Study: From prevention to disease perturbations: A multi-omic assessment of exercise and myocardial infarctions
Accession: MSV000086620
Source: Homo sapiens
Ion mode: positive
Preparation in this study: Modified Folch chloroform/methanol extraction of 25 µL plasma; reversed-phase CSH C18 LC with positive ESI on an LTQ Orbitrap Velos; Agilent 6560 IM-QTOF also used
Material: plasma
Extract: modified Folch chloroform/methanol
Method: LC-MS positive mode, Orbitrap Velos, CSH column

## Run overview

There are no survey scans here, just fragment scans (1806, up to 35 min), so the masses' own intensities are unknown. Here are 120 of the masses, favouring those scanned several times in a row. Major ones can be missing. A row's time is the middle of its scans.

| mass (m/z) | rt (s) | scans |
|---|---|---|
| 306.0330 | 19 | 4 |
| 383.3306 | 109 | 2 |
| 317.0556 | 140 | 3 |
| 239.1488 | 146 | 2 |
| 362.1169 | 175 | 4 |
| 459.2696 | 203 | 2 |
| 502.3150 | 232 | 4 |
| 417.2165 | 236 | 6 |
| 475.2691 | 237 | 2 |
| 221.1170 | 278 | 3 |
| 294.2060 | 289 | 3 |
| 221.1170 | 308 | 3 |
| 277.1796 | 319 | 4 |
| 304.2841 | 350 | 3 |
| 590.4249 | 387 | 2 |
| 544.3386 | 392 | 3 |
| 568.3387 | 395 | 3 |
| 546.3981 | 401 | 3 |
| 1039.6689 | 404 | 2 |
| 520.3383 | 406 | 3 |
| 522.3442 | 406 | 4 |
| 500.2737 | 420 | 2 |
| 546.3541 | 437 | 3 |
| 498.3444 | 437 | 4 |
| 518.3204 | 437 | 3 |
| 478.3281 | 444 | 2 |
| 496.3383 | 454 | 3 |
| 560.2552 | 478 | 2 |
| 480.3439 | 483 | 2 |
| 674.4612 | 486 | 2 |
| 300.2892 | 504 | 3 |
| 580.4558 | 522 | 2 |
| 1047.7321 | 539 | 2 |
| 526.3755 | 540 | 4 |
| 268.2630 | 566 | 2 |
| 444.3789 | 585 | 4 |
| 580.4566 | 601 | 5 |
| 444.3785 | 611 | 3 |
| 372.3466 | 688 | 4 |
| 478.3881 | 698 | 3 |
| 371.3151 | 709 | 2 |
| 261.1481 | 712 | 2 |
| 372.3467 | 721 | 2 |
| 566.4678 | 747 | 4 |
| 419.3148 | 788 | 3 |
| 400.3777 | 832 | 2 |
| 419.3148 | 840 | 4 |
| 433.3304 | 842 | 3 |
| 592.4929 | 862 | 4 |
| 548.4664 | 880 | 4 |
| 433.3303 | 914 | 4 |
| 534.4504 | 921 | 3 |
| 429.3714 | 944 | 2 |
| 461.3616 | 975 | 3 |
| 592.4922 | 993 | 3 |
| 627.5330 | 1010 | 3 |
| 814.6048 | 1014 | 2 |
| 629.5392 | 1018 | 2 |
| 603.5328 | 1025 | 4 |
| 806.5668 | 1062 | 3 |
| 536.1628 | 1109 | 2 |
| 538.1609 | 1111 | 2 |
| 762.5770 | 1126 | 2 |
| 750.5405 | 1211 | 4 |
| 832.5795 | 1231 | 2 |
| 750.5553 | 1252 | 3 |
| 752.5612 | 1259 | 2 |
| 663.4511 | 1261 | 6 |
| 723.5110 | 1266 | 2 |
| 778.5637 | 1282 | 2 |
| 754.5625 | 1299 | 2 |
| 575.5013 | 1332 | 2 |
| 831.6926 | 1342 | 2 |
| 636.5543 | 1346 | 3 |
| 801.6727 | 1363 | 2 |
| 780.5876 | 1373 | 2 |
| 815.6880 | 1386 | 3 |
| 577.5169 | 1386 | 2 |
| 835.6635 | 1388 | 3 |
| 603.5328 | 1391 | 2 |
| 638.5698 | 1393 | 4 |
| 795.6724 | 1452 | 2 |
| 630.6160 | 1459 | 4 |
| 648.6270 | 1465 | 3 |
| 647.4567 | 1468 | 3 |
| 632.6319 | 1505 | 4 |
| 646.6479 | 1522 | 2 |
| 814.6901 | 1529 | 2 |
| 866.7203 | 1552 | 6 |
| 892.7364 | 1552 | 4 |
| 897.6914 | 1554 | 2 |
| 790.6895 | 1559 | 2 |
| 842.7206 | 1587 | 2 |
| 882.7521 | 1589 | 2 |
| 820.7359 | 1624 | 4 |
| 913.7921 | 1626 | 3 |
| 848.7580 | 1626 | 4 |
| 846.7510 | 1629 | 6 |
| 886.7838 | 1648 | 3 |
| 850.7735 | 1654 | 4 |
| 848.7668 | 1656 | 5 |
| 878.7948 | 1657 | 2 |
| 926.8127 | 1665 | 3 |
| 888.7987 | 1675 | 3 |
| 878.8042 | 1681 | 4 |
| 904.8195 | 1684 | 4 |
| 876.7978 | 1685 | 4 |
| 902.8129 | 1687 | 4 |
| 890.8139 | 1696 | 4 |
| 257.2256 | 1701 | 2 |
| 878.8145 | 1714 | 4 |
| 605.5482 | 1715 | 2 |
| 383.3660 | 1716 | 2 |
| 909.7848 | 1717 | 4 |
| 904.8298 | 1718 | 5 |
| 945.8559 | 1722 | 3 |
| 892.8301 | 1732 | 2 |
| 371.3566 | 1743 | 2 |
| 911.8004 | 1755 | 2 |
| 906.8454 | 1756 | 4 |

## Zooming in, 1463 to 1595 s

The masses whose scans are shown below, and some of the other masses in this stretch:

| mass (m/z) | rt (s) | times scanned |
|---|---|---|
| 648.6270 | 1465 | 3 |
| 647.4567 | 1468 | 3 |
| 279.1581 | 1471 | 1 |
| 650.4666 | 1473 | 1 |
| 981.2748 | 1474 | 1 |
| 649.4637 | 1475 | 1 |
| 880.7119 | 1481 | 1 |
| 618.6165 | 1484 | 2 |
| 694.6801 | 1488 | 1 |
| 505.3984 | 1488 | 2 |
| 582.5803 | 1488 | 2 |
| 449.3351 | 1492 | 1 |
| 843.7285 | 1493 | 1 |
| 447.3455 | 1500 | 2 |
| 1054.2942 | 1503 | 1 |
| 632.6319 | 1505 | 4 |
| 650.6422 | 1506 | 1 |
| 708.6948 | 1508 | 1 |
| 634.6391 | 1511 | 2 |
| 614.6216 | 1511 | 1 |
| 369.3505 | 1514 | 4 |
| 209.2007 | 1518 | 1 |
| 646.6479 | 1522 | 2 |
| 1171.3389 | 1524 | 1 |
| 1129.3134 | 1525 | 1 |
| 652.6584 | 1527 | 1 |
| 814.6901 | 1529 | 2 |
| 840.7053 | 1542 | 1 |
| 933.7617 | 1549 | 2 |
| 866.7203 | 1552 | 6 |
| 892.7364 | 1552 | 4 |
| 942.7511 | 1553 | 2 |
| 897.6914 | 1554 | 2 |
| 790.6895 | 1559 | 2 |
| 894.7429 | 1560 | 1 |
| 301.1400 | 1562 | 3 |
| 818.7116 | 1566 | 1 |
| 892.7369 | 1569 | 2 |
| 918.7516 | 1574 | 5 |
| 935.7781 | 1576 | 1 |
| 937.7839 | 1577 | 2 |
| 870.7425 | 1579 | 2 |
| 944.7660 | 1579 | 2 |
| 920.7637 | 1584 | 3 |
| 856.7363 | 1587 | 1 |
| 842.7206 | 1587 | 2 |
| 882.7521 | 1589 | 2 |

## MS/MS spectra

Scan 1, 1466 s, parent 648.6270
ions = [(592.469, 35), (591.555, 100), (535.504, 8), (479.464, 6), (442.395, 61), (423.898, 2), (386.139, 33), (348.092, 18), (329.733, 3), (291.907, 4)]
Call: Ion formula C42H82NO3+; adduct and structure open. A better scan would help confirm this.

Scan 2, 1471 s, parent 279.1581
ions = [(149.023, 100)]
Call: Ion C16H23O4+, likely [M+H]+ of C16H22O4; structure open. Likely class: Benzene and substituted derivatives. A better scan would help confirm this.
Annotated peaks:
  149.023 C8H5O3+
Ranked candidates for C16H22O4 [M+H]+:
  Dibutyl phthalate, CCCCOC(=O)c1ccccc1C(=O)OCCCC: 25%
  Diisobutyl phthalate, CC(C)COC(=O)c1ccccc1C(=O)OCC(C)C: 7%
  Octyl hydrogen phthalate, CCCCCCCCOC(=O)c1ccccc1C(=O)O: 5%
  not listed: 63%

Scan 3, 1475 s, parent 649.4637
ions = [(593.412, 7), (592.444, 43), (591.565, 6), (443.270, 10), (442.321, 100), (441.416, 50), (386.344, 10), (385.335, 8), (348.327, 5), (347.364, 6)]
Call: Ion formula probably C42H64O3P+. The selected precursor is its M+2 isotope peak.

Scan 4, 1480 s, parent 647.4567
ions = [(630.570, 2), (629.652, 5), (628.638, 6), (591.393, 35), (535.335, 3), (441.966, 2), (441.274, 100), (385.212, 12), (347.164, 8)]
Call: Ion formula C42H64O3P+; adduct and structure open. A better scan would help confirm this.

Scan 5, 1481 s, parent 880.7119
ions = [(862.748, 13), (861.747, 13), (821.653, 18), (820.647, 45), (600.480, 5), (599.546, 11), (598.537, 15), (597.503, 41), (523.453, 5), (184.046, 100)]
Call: Ion formula probably C52H99NO7P+. A better scan would help confirm this.

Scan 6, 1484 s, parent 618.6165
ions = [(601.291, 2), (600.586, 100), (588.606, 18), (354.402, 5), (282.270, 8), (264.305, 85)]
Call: Ion C41H80NO2+, likely [M+H-H2O]+ of C41H81NO3; structure open. Likely class: Sphingolipids. A better scan would help confirm this.
Annotated peaks:
  600.586 C41H76O2+•
  588.606 C40H78NO+

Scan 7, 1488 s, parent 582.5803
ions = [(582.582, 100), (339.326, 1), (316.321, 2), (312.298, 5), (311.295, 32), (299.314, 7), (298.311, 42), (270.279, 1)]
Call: Ion formula C37H76NO3+; adduct and structure open.
Annotated peaks:
  582.582 precursor
  316.321 C19H42NO2+
  311.295 C20H39O2+
  298.311 C19H40NO+

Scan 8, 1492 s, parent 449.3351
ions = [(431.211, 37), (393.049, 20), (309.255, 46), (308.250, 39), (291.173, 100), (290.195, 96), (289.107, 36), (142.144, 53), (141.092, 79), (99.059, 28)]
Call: Ion formula probably C26H45N2O4+. A better scan would help confirm this.

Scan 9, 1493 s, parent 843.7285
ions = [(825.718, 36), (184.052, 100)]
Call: A weak lead: SM 44:1;O2, C49H100N2O6P, [M]+. A better scan would help confirm this.
Annotated peaks:
  825.718 C49H98N2O5P+

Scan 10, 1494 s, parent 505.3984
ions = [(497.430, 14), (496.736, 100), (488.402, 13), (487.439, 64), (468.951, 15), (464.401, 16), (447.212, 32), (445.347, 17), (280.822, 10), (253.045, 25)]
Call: Ion formula probably C30H53N2O4+. A better scan would help confirm this. Much of the strong signal is not assigned to this ion.

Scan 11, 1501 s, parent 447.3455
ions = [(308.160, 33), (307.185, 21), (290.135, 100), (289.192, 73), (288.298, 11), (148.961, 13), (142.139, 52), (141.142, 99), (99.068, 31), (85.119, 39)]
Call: Ion formula probably C28H47O4+. A better scan would help confirm this. Much of the strong signal is not assigned to this ion.

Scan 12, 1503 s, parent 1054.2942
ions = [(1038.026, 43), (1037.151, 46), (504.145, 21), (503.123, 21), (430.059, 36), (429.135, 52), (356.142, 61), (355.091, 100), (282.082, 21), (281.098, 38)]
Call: Likely siloxane background ion. A better scan would help confirm this.

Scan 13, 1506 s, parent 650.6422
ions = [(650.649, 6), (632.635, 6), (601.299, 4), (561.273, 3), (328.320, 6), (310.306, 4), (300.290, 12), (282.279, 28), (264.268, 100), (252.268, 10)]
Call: ceramide; Cer 18:1;O2/24:0; C42H83NO3; [M+H]+.
Annotated peaks:
  650.649 precursor
  632.635 C42H82NO2+
  328.320 C20H42NO2+
  300.290 C18H38NO2+
  282.279 C18H36NO+
  264.268 C18H34N+
  252.268 C17H34N+

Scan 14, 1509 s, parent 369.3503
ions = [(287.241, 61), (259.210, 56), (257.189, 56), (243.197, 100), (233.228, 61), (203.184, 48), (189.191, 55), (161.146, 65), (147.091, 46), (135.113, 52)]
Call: Ion formula probably C27H45+. A better scan would help confirm this. Much of the strong signal is not assigned to this ion.

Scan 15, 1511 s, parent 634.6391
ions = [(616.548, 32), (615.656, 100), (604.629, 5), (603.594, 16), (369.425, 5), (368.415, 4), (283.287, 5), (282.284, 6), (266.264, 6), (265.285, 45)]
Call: Ion formula probably C42H82NO2+. The selected precursor is its M+2 isotope peak.

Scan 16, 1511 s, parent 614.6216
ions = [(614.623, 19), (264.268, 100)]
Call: Probably Cer 42:1;O2, C42H83NO3, as [M+H-2H2O]+.
Annotated peaks:
  614.623 precursor
  264.268 C18H34N+

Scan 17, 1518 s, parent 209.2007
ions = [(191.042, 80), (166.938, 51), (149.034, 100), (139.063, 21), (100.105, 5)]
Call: Ion formula C13H25N2+; adduct and structure open. A better scan would help confirm this. Much of the strong signal is not assigned to this ion.

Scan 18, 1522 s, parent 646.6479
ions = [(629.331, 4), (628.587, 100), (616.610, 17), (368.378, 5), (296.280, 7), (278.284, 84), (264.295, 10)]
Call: Ion formula C43H84NO2+; adduct and structure open. A better scan would help confirm this.

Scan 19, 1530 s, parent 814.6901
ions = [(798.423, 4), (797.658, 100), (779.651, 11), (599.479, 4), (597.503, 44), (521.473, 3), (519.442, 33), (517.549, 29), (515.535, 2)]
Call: Ion formula C51H92NO6+; adduct and structure open. A better scan would help confirm this.

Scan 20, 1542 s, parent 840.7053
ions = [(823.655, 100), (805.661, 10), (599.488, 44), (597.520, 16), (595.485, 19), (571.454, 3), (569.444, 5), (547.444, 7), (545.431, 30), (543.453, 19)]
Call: Ion formula probably C53H94NO6+. Much of the strong signal is not assigned to this ion.

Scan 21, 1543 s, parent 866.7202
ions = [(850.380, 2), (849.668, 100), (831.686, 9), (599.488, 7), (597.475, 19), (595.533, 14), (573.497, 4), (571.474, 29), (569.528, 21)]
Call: Ion formula C55H96NO6+; adduct and structure open. Much of the strong signal is not assigned to this ion.

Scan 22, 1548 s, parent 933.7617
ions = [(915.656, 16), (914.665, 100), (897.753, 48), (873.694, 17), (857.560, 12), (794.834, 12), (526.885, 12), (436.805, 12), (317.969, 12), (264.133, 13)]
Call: Ion formula probably C59H101N2O6+. Another ion of the same compound would help confirm this.

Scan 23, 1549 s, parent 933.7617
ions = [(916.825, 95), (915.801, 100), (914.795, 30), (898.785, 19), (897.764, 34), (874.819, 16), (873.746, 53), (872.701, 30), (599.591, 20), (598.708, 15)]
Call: Ion formula probably C59H101N2O6+. Another ion of the same compound would help confirm this.

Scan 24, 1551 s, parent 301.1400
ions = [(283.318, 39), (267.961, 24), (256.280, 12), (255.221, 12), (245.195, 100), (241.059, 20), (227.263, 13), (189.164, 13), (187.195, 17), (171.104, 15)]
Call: Ion formula probably C16H22NaO4+. A better scan would help confirm this.

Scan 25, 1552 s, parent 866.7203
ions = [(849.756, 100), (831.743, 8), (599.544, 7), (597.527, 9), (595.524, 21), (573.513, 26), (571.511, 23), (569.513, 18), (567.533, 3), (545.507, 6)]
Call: Ion formula probably C55H96NO6+. Much of the strong signal is not assigned to this ion.

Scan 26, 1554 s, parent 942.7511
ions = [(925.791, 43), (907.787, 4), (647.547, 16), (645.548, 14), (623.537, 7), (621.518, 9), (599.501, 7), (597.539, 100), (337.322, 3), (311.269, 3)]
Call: Ion formula probably C61H100NO6+.
Annotated peaks:
  647.547 C40H73NO5+•
  645.548 C44H71NO2+•
  623.537 C42H71O3+
  599.501 C39H67O4+
  597.539 C44H69+

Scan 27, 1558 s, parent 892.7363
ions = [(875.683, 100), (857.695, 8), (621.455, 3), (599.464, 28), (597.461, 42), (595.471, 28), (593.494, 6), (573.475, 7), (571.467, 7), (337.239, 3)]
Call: Ion formula probably C57H98NO6+. Much of the strong signal is not assigned to this ion.

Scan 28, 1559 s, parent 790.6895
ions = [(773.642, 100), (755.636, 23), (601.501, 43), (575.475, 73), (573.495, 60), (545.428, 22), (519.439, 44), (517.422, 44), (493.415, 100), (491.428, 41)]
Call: Ion formula C49H92NO6+; adduct and structure open.

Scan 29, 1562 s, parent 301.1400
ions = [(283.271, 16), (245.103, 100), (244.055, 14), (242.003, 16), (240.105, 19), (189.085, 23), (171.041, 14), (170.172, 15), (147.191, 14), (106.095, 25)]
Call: Ion formula probably C16H22NaO4+. A better scan would help confirm this.

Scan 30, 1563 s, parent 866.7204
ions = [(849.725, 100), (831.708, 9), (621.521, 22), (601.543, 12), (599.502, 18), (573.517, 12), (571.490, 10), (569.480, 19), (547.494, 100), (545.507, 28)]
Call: Ion formula probably C55H96NO6+.
Annotated peaks:
  621.521 C42H69O3+
  601.543 C39H71NO3+•
  599.502 C39H67O4+
  569.480 C37H63NO3+•
  547.494 C32H67O6+
  545.507 C40H65+

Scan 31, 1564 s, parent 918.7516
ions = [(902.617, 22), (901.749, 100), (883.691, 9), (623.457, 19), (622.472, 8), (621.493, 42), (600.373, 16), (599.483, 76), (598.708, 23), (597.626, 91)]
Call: Ion formula C59H100NO6+; adduct and structure open.

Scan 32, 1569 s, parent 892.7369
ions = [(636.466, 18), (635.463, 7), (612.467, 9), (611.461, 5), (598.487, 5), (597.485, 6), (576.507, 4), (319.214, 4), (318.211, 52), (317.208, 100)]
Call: Ion formula C57H98NO6+; adduct and structure open. A better scan would help confirm this.

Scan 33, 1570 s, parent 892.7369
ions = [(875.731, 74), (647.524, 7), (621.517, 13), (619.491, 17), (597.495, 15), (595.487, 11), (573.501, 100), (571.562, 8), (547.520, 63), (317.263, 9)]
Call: Ion C57H98NO6+, likely [M+NH4]+ of C57H94O6; structure open.

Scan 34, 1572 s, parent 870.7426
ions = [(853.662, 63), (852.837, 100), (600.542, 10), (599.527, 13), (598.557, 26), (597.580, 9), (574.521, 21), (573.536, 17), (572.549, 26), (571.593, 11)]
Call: Ion formula probably C55H98NO6+. The selected precursor is its M+2 isotope peak.

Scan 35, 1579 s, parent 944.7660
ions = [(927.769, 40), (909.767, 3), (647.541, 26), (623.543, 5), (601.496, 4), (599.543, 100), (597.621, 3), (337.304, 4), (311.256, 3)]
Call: Ion formula C61H102NO6+; adduct and structure open. Likely class: Glycerolipids. A better scan would help confirm this.
Annotated peaks:
  927.769 C61H101NO5+•
  647.541 C44H71O3+
  601.496 C42H65O2+
  599.543 C43H69N+•

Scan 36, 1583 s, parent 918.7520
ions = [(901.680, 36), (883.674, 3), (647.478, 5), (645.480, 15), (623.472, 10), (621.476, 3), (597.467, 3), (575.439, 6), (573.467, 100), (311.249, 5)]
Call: Ion C59H100NO6+, likely [M+NH4]+ of C59H96O6; structure open. Likely class: Glycerolipids. A better scan would help confirm this.
Annotated peaks:
  573.467 C40H61O2+

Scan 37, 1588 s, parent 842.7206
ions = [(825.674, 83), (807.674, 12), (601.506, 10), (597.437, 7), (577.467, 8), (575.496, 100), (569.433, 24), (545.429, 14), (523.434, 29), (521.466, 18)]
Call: Ion formula probably C53H96NO6+.

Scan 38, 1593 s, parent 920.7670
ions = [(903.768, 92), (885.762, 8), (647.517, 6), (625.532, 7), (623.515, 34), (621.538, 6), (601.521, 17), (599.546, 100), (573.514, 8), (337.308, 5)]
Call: Ion formula probably C59H102NO6+. A better scan would help confirm this.
Annotated peaks:
  903.768 C59H101NO5+•

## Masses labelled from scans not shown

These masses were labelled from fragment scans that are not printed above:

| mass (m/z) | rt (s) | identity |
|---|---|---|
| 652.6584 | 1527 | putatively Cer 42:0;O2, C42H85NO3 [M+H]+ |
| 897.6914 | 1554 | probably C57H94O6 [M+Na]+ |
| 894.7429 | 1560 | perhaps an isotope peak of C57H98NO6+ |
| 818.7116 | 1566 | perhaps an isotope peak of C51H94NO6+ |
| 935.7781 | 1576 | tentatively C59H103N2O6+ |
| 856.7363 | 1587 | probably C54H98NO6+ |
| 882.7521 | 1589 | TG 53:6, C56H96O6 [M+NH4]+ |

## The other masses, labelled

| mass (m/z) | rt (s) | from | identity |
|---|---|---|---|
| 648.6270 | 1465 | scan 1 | probably C42H82NO3+ |
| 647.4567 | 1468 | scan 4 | probably C42H64O3P+ |
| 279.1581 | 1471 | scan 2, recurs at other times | probably C16H22O4 [M+H]+ (perhaps background, or a peak's tail) |
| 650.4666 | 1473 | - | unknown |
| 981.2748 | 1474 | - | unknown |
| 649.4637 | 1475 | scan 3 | perhaps an isotope peak of C42H64O3P+ |
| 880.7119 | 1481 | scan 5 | tentatively C52H99NO7P+ |
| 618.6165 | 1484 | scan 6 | probably C41H81NO3 [M+H-H2O]+ |
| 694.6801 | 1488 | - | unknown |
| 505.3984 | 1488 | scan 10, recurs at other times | tentatively C30H53N2O4+ (the spectrum may be mixed) (perhaps background, or a peak's tail) |
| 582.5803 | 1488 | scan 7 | C37H76NO3+ |
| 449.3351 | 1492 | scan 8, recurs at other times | tentatively C26H45N2O4+ (perhaps background, or a peak's tail) |
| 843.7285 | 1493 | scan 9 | tentatively SM 44:1;O2, C49H100N2O6P [M]+ |
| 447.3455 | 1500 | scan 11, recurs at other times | tentatively C28H47O4+ (the spectrum may be mixed) (perhaps background, or a peak's tail) |
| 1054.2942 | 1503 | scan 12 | probably a siloxane background ion |
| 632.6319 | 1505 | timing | probably [M+H-H2O]+ of the molecule that gives 650.6422 (Cer 18:1;O2/24:0) |
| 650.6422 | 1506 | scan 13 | Cer 18:1;O2/24:0, C42H83NO3 [M+H]+ |
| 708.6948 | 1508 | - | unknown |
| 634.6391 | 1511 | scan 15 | perhaps an isotope peak of C42H82NO2+ |
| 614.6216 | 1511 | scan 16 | likely Cer 42:1;O2, C42H83NO3 [M+H-2H2O]+ |
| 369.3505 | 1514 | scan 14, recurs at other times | tentatively C27H45+ (the spectrum may be mixed) (perhaps background, or a peak's tail) |
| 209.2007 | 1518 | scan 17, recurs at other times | probably C13H25N2+ (the spectrum may be mixed) (perhaps background, or a peak's tail) |
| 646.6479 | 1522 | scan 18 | probably C43H84NO2+ |
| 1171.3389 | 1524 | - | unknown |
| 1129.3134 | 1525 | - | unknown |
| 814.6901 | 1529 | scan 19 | probably C51H92NO6+ |
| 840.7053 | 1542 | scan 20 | tentatively C53H94NO6+ (the spectrum may be mixed) |
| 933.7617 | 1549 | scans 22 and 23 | tentatively C59H101N2O6+ |
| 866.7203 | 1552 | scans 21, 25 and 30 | probably C55H96NO6+ (the spectrum may be mixed) |
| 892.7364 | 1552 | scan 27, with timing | probably [M+NH4]+ of the molecule that gives 897.6914 (C57H94O6) |
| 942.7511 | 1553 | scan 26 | tentatively C61H100NO6+ |
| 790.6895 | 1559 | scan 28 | probably C49H92NO6+ |
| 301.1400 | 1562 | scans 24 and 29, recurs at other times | tentatively C16H22NaO4+ (perhaps background, or a peak's tail) |
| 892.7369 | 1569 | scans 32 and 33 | probably C57H94O6 [M+NH4]+ |
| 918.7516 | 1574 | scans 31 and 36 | probably C59H96O6 [M+NH4]+ |
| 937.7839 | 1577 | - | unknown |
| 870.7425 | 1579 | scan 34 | perhaps an isotope peak of C55H98NO6+ |
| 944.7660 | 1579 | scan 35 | probably C61H102NO6+ |
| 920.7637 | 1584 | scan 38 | tentatively C59H102NO6+ |
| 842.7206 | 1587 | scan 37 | tentatively C53H96NO6+ |

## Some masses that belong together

- At 1506 s, 2 masses probably come from one molecule, Cer 18:1;O2/24:0 (C42H83NO3): 650.6422 [M+H]+ and 632.6319 [M+H-H2O]+.
- At 1554 s, 2 masses probably come from one molecule, C57H94O6: 897.6914 [M+Na]+ and 892.7364 [M+NH4]+.